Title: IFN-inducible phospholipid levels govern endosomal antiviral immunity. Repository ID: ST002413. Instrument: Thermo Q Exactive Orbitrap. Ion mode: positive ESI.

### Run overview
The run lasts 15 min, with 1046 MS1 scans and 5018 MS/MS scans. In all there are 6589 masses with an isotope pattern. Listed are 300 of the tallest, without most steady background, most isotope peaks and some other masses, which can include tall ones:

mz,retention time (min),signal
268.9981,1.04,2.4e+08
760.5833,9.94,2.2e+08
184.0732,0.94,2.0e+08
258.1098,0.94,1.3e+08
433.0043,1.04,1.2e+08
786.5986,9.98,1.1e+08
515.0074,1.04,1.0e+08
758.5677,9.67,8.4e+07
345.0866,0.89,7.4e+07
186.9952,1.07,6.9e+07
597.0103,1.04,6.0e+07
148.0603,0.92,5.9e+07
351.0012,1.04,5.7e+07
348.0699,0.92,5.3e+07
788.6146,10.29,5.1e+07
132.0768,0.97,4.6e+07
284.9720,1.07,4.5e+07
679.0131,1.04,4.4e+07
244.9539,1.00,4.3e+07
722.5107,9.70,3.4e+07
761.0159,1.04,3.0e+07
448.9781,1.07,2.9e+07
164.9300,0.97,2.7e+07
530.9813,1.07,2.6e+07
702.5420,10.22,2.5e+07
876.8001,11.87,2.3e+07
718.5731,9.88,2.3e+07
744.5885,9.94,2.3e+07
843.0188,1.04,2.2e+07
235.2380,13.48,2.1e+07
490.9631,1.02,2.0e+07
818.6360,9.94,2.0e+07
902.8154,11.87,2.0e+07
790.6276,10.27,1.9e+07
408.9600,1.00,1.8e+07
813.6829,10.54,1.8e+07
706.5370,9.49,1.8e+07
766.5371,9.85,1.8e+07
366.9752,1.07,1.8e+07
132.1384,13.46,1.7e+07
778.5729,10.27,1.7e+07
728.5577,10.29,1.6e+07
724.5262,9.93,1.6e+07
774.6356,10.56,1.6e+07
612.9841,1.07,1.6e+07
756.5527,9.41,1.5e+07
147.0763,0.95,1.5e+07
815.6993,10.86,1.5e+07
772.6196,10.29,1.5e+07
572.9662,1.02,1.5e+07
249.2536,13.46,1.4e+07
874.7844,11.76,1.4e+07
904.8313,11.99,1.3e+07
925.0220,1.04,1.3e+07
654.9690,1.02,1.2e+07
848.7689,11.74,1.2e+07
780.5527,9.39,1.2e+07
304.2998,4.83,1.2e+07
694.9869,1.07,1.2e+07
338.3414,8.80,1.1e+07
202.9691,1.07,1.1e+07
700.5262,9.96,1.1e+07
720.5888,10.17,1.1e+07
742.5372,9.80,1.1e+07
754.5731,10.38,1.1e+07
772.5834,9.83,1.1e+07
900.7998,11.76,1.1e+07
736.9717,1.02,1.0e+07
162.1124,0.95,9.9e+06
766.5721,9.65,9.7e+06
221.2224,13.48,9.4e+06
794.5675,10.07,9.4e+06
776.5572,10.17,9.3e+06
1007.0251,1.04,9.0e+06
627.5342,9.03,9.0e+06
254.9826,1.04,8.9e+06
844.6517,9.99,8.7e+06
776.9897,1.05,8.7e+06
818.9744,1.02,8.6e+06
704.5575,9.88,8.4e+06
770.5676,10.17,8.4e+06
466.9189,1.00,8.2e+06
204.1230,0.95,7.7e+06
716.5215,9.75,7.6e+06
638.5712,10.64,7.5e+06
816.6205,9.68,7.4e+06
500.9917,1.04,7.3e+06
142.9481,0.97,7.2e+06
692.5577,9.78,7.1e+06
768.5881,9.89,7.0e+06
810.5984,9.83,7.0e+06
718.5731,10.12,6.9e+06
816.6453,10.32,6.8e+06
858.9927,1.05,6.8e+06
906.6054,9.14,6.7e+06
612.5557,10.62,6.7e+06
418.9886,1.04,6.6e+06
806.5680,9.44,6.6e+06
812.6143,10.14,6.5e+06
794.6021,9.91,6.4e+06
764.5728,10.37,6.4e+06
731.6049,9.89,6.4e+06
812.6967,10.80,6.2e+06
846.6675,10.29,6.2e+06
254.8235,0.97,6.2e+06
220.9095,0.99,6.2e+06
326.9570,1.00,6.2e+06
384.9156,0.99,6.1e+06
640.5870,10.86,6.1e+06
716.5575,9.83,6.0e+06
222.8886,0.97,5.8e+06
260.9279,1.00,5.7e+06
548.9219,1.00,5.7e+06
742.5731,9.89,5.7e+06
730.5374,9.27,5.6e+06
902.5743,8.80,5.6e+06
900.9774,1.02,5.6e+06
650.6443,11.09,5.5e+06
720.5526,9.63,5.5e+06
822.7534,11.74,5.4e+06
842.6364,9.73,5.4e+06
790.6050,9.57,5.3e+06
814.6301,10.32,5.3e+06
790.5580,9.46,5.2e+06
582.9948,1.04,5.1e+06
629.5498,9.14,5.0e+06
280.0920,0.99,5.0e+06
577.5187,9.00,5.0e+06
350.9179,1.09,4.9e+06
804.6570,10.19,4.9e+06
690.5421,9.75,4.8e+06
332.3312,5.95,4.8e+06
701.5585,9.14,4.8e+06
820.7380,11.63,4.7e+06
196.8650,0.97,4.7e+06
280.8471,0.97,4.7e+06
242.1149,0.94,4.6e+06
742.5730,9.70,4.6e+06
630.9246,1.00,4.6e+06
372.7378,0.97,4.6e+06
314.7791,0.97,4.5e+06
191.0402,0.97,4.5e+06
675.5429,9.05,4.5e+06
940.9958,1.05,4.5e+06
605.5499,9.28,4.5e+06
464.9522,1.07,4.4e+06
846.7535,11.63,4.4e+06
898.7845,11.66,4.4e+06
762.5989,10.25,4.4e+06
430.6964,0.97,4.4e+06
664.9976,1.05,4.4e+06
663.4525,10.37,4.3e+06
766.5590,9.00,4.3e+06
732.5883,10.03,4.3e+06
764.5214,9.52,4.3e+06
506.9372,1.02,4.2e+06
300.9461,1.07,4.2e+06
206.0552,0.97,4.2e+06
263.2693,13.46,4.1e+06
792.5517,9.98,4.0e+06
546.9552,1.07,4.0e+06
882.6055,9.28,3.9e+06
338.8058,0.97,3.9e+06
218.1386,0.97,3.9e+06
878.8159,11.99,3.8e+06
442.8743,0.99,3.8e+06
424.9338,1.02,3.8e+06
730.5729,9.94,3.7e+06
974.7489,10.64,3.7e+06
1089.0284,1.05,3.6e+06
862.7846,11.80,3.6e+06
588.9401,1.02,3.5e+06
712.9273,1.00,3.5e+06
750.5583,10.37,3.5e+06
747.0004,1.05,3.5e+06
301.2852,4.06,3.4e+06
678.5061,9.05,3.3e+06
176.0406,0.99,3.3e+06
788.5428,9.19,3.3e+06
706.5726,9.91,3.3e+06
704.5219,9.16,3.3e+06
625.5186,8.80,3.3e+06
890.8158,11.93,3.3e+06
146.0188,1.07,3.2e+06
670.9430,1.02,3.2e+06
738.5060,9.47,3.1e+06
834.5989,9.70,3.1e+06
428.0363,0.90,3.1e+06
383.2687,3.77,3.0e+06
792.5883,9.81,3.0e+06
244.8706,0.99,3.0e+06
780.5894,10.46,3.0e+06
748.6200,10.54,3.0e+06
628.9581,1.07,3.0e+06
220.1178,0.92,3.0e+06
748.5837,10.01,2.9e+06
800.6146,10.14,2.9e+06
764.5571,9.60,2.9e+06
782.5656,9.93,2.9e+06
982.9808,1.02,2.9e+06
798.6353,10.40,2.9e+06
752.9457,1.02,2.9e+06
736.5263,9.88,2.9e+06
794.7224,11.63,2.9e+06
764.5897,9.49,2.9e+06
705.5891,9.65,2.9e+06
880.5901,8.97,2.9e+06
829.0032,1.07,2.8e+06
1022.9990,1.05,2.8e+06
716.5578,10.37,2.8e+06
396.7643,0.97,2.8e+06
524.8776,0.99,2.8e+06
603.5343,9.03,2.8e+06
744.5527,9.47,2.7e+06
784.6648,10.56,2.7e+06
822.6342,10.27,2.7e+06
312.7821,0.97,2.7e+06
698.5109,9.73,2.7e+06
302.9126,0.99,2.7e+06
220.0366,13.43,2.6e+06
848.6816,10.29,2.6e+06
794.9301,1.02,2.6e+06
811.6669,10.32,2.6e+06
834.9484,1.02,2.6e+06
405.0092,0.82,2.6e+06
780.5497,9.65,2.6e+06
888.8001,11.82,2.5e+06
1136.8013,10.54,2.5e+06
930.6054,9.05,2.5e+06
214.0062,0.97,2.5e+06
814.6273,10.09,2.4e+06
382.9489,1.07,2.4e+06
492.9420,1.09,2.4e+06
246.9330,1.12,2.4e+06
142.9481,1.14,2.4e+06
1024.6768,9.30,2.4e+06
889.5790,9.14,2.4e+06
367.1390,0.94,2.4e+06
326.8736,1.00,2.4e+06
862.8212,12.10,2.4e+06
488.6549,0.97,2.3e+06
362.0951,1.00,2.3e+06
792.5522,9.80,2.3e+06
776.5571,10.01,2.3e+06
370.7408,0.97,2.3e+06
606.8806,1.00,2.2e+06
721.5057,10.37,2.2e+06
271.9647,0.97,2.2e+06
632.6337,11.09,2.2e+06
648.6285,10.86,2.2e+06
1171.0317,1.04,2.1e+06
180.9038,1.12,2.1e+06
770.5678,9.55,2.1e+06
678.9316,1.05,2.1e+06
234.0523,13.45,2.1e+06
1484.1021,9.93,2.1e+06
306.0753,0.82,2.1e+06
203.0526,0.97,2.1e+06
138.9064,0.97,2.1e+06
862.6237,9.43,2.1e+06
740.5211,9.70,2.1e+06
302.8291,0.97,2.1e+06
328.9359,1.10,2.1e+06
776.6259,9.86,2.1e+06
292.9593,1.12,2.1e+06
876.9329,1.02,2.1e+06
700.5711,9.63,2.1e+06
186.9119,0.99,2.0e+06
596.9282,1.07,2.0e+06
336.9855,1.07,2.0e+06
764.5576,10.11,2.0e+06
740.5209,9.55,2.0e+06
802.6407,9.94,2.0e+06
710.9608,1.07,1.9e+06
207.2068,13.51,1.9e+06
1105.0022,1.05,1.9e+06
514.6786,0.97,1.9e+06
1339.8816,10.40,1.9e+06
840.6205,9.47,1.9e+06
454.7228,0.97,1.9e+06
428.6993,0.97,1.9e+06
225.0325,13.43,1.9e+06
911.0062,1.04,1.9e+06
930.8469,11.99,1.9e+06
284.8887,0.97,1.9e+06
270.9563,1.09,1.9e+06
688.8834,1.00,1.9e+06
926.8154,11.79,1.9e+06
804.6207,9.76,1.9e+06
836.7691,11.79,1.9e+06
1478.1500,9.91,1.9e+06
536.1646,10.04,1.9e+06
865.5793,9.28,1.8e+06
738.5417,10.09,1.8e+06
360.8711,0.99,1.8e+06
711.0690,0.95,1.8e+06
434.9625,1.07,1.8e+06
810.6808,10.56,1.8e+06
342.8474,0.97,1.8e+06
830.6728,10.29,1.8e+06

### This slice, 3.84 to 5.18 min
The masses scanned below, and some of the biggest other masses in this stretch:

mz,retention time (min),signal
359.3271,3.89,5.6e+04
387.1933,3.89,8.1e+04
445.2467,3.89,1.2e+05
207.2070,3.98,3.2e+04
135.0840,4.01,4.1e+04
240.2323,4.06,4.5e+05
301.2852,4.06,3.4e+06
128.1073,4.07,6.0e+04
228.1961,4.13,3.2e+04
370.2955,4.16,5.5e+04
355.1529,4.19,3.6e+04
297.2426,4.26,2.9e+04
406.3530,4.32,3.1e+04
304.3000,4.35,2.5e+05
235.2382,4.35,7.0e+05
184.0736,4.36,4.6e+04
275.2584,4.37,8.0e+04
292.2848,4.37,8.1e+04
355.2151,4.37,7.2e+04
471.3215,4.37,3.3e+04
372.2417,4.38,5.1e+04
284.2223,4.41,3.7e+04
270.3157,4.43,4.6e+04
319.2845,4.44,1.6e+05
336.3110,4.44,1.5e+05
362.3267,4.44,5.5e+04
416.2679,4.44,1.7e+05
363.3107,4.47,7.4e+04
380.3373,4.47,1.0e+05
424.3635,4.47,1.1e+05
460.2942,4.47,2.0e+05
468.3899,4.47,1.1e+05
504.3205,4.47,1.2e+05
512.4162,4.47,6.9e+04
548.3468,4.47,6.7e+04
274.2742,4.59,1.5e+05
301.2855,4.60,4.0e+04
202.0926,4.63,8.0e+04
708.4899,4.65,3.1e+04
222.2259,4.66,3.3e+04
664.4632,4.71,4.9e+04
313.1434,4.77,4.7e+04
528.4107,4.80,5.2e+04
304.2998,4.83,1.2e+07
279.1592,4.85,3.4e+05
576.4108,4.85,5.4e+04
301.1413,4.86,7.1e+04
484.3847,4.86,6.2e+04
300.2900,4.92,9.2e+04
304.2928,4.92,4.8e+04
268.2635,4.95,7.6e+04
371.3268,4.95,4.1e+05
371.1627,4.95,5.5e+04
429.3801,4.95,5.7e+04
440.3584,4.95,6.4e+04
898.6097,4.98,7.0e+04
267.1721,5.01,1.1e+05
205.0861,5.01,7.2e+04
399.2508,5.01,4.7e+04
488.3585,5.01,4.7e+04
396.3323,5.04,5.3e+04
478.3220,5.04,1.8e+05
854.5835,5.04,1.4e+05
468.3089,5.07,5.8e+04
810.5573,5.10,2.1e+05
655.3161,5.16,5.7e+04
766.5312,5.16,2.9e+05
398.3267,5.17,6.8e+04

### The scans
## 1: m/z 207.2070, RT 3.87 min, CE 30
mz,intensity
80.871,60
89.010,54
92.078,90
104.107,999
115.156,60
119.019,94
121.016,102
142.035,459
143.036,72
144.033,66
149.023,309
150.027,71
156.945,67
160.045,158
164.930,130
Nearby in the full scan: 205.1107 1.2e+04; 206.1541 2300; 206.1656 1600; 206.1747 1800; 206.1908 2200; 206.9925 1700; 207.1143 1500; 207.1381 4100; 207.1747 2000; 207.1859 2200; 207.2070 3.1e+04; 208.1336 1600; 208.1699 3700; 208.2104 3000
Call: Tentative composition C10H27N2O2+. This scan alone may not settle the call. Much of the strong signal is not assigned to this ion.

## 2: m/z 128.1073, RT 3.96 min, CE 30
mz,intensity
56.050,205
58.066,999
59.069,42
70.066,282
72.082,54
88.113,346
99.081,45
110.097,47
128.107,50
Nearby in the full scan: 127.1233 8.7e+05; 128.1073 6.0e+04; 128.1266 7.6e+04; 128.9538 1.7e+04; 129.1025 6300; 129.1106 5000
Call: Likely formula C7H13NO ([M+H]+, ion C7H14NO+). The spectrum may be mixed.
Assigned peaks: 56.050 C3H6N+ loss of C4H8O; 58.066 C3H8N+ loss of C4H6O; 70.066 C4H8N+ loss of C3H6O; 72.082 C4H10N+ loss of C3H4O; 99.081 C6H11O+ loss of CH3N; 110.097 C7H12N+ loss of H2O; 128.107 C7H14NO+ precursor

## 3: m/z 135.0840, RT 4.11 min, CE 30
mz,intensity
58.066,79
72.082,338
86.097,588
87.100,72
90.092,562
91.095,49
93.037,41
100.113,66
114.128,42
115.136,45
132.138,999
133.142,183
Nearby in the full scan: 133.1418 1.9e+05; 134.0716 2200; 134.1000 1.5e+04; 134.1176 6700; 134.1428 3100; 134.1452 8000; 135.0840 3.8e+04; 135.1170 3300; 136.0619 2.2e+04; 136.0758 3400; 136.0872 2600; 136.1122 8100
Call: Fragments with one fitting formula: 72.082 C4H10N+, 58.066 C3H8N+. No confident formula. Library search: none.

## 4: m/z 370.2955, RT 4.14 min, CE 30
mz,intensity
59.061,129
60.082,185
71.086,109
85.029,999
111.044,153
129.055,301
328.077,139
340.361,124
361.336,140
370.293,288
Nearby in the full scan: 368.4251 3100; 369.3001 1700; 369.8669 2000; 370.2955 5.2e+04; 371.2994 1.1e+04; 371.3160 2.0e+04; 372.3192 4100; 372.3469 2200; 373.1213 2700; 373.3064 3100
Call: Composition C21H40NO4+; not identified further. Class: Fatty Acyls.
Assigned peaks: 60.082 C3H10N+; 71.086 C5H11+; 85.029 C4H5O2+; 111.044 C6H7O2+; 129.055 C6H9O3+; 370.293 C21H40NO4+ precursor

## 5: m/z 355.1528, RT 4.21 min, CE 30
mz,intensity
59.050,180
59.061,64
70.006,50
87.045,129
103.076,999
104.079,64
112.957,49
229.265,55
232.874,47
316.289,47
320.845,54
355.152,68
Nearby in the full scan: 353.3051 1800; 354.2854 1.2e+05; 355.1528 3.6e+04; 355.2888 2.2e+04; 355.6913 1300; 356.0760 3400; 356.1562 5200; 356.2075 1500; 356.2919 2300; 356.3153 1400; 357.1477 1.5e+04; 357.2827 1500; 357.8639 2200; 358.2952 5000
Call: Fragments with one fitting formula: 103.076 C5H11O2+, 87.045 C4H7O2+, 59.050 C3H7O+. Formula candidates: C21H23O5+, score 0.34; C15H28ClO7+, score 0.10. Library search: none.

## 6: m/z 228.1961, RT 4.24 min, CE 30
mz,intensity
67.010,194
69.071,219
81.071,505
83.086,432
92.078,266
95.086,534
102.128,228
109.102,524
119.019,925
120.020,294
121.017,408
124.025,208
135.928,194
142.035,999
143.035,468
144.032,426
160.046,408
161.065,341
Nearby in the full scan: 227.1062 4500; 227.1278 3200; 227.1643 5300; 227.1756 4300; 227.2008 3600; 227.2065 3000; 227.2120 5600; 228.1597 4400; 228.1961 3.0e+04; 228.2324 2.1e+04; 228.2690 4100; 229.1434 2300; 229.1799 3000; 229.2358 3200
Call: Composition C13H26NO2+; not identified further. This scan alone may not settle the call. Much of the strong signal is not assigned to this ion. The spectrum may be mixed.

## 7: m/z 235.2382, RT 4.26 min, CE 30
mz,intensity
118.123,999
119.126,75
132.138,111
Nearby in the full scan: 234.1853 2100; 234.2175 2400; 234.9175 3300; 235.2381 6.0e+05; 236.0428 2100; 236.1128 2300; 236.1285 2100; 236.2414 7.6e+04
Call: Tentative composition C12H31N2O2+. The call may need more than this one scan.
Assigned peaks: 118.123 C6H16NO+; 132.138 C7H18NO+

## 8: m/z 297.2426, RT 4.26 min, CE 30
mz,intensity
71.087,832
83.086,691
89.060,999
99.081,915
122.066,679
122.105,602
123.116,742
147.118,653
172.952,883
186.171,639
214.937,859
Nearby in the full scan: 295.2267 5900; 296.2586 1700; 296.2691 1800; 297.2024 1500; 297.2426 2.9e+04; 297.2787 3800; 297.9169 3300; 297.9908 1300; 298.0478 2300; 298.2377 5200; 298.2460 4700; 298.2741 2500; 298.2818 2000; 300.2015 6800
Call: Composition C18H33O3+; not identified further.

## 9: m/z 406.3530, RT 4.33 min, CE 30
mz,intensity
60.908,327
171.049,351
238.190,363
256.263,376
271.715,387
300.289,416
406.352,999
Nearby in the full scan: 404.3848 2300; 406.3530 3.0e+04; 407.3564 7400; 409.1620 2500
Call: Tentative composition C22H48NO5+. This ion alone may not settle the call.

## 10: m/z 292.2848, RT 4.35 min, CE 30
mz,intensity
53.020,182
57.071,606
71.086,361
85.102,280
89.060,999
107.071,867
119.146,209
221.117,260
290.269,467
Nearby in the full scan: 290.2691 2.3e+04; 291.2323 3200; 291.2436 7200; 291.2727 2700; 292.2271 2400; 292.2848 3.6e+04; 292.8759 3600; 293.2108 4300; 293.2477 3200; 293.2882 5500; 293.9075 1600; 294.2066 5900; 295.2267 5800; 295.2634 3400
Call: Composition C16H38NO3+; not identified further. Class: Organooxygen compounds.
Assigned peaks: 57.071 C4H9+; 71.086 C5H11+; 85.102 C6H13+; 107.071 C4H11O3+

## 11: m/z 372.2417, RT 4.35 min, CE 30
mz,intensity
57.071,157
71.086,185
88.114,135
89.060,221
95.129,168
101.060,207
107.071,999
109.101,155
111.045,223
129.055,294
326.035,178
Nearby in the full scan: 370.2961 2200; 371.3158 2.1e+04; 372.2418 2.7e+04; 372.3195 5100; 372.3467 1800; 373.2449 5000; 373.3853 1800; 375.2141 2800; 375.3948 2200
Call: Fragments with one fitting formula: 111.045 C6H7O2+, 109.101 C8H13+, 107.071 C4H11O3+, 101.060 C5H9O2+, 89.060 C4H9O2+, 71.086 C5H11+, 57.071 C4H9+. Often a marker: 89.060 (polyethylene glycol unit); isomers are possible. No confident formula. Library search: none.

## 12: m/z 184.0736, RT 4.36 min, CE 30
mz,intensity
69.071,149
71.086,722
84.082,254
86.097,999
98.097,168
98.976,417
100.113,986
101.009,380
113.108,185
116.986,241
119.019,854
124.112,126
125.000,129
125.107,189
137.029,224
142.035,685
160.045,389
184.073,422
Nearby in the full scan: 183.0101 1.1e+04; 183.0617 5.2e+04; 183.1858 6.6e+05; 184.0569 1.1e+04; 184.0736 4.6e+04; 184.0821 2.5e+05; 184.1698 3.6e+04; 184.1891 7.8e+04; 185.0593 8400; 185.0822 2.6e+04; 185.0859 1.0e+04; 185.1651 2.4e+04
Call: Tentative composition C5H15NO4P+. The call may need more than this one scan. The spectrum may be mixed.

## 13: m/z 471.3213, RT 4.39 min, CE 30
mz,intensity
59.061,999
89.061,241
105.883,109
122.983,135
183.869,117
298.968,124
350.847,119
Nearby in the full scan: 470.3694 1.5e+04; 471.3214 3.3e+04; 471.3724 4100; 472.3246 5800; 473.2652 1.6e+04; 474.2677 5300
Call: Fragments with one fitting formula: 89.061 C4H9O2+, 59.061 C2H7N2+. Often a marker: 89.061 (polyethylene glycol unit); isomers are possible. Formula candidates: C28H43N2O4+, score 0.12. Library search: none.

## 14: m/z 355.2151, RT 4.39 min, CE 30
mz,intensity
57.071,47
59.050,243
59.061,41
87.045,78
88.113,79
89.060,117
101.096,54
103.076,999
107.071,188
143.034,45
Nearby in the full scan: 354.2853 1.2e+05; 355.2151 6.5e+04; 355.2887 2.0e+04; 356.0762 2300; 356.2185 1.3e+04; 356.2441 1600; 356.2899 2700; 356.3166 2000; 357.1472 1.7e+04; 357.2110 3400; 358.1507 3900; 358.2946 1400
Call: Fragments with one fitting formula: 107.071 C4H11O3+, 103.076 C5H11O2+, 101.096 C6H13O+, 89.060 C4H9O2+, 88.113 C5H14N+, 87.045 C4H7O2+, 59.050 C3H7O+. Formula candidates: C16H35O6S+, score 0.13. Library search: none.

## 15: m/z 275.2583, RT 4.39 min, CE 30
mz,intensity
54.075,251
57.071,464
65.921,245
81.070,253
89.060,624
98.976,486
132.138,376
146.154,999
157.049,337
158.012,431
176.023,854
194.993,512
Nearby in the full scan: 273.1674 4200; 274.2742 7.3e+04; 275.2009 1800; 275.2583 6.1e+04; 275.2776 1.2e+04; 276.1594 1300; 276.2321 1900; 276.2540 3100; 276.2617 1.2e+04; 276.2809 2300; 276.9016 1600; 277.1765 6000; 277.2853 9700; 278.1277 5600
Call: Tentative composition C16H35O3+. This scan alone may not settle the call.

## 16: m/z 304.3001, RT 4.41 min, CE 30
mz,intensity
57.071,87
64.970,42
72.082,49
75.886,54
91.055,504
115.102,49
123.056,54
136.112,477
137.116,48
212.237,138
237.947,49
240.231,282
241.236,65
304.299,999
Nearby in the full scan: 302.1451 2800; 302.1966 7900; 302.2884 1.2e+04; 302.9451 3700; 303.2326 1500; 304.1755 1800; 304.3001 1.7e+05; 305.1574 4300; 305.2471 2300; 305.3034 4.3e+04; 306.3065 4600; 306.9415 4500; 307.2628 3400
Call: Composition C21H38N+; not identified further. Class: Benzene and substituted derivatives.
Candidates for C21H38N [M]+, with the chance of each: 17% benzyl-dodecan-2-yl-dimethylazanium, CCCCCCCCCCC(C)[N+](C)(C)Cc1ccccc1; 83% something else
Assigned peaks: 57.071 C4H9+; 72.082 C4H10N+; 91.055 C7H7+; 136.112 C9H14N+; 212.237 C14H30N+ loss of C7H8; 304.299 C21H38N+ precursor

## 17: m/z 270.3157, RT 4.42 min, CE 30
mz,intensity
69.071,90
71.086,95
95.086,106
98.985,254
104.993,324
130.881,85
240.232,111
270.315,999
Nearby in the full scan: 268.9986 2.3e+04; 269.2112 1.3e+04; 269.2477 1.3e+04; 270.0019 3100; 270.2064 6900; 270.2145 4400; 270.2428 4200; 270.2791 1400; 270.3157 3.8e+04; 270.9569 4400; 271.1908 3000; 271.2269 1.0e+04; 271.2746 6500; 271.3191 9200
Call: Tentative composition C18H40N+. This scan alone may not settle the call.

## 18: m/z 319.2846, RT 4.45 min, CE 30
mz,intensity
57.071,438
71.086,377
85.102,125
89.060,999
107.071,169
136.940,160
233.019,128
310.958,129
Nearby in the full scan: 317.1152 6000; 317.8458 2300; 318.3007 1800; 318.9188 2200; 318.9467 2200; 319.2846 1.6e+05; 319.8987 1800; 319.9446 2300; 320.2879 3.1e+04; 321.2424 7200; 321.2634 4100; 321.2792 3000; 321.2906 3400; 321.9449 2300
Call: Composition C18H39O4+; not identified further. Class: Organooxygen compounds.
Assigned peaks: 57.071 C4H9+; 71.086 C5H11+; 85.102 C6H13+; 107.071 C4H11O3+

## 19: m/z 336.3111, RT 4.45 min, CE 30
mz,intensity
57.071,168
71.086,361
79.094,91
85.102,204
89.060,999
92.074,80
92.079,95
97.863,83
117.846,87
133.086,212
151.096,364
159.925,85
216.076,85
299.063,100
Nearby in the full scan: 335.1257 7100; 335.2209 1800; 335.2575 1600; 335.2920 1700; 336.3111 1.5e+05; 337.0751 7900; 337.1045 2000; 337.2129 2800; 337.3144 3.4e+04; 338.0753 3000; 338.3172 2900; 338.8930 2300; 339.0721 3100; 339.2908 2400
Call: [M+NH4]+ of C18H38O4; probably Triethylene Glycol Monododecyl Ether, CCCCCCCCCCCCOCCOCCOCCO or a near isomer. Class: Organooxygen compounds.
Assigned peaks: 57.071 C4H9+; 71.086 C5H11+; 85.102 C6H13+; 151.096 C6H15O4+

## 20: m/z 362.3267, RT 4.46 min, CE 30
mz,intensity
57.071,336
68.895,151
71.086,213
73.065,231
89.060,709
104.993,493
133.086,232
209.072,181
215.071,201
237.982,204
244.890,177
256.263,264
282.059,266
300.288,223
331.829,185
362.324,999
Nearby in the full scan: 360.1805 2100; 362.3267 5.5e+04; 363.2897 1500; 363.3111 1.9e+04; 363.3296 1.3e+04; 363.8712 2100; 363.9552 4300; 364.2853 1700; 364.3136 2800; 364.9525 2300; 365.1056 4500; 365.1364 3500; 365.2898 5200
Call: Fragments with one fitting formula: 89.060 C4H9O2+, 73.065 C4H9O+, 71.086 C5H11+. Often a marker: 89.060 (polyethylene glycol unit); isomers are possible. No confident formula. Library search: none.

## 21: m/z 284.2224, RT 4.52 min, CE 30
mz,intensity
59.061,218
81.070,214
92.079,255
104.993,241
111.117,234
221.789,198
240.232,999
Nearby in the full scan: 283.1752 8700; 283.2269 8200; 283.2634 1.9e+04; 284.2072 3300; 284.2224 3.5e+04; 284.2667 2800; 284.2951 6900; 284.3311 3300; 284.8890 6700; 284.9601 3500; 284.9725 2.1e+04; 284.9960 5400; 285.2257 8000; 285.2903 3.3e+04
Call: Fragments with one fitting formula: 111.117 C8H15+, 81.070 C6H9+, 59.061 C2H7N2+. No confident formula. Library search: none. The spectrum may be mixed.

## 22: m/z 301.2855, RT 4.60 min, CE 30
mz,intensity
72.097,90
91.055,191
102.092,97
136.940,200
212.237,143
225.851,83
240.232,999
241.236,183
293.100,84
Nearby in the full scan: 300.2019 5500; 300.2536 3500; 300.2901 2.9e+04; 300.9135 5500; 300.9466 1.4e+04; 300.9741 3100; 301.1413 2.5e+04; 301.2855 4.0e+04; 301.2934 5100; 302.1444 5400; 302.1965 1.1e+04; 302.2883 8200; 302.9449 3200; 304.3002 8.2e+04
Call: Likely formula C17H36N2O2 ([M+H]+, ion C17H37N2O2+).
Candidates for C17H36N2O2 [M+H]+, with the chance of each: 29% lauramidopropyl dimethylamine oxide, CCCCCCCCCCCC(=O)NCCC[N+](C)(C)[O-]; 21% N-[3-(2-hydroxyethylamino)propyl]dodecanamide, CCCCCCCCCCCC(=O)NCCCNCCO; 50% something else
Assigned peaks: 91.055 C7H7+; 102.092 C5H12NO+; 240.232 C15H30NO+ loss of C2H7NO

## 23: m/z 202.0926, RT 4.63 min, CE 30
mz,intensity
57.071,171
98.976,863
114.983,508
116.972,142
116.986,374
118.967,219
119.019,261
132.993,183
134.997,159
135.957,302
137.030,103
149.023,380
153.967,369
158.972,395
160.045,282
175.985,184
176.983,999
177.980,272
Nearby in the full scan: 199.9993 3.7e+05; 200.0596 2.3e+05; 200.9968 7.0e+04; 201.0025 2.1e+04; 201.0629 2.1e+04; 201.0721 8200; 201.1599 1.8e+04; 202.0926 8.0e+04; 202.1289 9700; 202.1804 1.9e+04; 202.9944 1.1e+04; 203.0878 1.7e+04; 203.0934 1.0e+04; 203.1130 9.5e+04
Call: Neutral losses: C3H6 to 160.045. No confident formula. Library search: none.

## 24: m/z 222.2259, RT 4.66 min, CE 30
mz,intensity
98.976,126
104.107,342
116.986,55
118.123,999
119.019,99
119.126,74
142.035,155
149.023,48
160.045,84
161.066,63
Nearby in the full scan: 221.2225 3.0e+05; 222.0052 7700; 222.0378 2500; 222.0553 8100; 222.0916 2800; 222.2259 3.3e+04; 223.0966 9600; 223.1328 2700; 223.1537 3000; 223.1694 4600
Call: No confident formula. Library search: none. The spectrum may be mixed.

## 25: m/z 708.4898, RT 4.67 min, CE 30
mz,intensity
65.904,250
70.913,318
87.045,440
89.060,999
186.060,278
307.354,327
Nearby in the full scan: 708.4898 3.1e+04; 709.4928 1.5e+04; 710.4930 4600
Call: Fragments with one fitting formula: 89.060 C4H9O2+, 87.045 C4H7O2+. Often a marker: 89.060 (polyethylene glycol unit); isomers are possible. No confident formula. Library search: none.

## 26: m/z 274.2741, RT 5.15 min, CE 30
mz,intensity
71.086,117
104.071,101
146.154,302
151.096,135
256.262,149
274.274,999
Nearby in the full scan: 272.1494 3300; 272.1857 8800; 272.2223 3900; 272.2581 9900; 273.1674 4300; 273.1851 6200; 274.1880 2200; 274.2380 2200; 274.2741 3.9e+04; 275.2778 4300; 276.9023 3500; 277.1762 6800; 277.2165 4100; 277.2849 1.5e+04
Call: Tentative composition C16H36NO2+.
Assigned peaks: 71.086 C5H11+; 104.071 C4H10NO2+; 146.154 C8H20NO+; 274.274 C16H36NO2+ precursor

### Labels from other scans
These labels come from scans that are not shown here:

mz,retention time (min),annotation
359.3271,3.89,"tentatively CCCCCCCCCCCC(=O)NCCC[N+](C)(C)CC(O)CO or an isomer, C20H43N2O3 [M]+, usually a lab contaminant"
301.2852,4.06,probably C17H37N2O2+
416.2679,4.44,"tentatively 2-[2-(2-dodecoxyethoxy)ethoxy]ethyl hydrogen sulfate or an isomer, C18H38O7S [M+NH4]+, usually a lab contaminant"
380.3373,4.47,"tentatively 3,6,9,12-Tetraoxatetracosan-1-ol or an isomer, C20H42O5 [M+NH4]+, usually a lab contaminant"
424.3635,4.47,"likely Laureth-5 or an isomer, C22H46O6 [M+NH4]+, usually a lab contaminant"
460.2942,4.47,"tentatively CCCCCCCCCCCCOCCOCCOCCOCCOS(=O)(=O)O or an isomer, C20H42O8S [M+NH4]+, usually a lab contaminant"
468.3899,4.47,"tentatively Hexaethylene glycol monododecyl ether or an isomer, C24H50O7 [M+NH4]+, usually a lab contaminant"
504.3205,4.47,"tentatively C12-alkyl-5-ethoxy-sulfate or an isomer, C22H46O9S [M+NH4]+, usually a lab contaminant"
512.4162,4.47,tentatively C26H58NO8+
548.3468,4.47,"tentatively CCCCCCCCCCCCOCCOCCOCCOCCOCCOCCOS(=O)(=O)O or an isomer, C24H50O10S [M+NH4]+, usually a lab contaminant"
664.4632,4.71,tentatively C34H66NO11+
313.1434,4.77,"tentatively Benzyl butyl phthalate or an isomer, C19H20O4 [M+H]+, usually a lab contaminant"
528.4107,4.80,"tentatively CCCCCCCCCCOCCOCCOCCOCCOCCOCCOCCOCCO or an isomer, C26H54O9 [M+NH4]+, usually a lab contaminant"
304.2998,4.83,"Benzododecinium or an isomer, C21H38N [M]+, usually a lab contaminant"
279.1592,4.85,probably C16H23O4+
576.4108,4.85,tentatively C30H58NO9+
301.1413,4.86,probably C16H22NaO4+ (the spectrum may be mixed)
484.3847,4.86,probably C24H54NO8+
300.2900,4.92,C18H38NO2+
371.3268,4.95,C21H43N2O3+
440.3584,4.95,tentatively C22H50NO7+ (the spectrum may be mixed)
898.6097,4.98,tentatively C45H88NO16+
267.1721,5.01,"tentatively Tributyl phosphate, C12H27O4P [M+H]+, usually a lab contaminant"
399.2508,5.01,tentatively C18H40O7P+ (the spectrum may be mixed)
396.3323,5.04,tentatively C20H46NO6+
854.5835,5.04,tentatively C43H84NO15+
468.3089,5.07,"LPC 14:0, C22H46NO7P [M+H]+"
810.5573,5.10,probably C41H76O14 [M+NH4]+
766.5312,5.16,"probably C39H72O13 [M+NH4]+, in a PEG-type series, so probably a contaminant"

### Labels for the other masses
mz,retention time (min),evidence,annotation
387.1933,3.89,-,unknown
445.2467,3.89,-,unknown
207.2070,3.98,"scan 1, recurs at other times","tentatively C10H27N2O2+ (the spectrum may be mixed) (perhaps background, or a peak's tail)"
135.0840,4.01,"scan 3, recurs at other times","unknown (perhaps background, or a peak's tail)"
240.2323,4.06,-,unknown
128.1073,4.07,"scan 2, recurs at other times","probably C7H13NO [M+H]+ (the spectrum may be mixed) (perhaps background, or a peak's tail)"
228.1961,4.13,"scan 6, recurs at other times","probably C13H26NO2+ (the spectrum may be mixed) (perhaps background, or a peak's tail)"
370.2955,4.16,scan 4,C21H40NO4+
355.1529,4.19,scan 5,unknown
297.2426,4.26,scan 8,probably C18H33O3+
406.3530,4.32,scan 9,tentatively C22H48NO5+
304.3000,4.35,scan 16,C21H38N+
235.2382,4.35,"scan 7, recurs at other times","tentatively C12H31N2O2+ (perhaps background, or a peak's tail)"
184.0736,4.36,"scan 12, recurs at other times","tentatively C5H15NO4P+ (the spectrum may be mixed) (perhaps background, or a peak's tail)"
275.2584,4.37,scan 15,tentatively C16H35O3+
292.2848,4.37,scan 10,C16H38NO3+
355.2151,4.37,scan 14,unknown
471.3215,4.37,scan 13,unknown
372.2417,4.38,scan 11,unknown
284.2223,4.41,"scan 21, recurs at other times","unknown (perhaps background, or a peak's tail)"
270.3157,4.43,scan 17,tentatively C18H40N+
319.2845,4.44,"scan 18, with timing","probably [M+H]+ of the molecule that gives 336.3110 (likely Triethylene Glycol Monododecyl Ether or an isomer), usually a lab contaminant"
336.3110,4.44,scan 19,"likely Triethylene Glycol Monododecyl Ether or an isomer, C18H38O4 [M+NH4]+, usually a lab contaminant"
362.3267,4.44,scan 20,unknown
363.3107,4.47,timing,"probably [M+H]+ of the molecule that gives 380.3373 (tentatively 3,6,9,12-Tetraoxatetracosan-1-ol or an isomer), usually a lab contaminant"
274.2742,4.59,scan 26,tentatively C16H36NO2+
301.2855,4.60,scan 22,probably C17H36N2O2 [M+H]+
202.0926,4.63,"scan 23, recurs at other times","unknown (perhaps background, or a peak's tail)"
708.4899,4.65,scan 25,unknown
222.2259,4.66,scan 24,unknown
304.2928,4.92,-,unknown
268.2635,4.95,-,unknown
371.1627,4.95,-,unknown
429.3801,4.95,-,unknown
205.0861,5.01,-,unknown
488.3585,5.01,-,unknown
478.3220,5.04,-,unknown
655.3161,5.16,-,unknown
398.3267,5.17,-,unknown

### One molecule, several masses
- At 4.44 min, 2 masses probably come from one molecule, likely Triethylene Glycol Monododecyl Ether or an isomer (C18H38O4), usually a lab contaminant: 336.3110 [M+NH4]+ and 319.2845 [M+H]+.
- At 4.47 min, 2 masses probably come from one molecule, tentatively 3,6,9,12-Tetraoxatetracosan-1-ol or an isomer (C20H42O5), usually a lab contaminant: 380.3373 [M+NH4]+ and 363.3107 [M+H]+.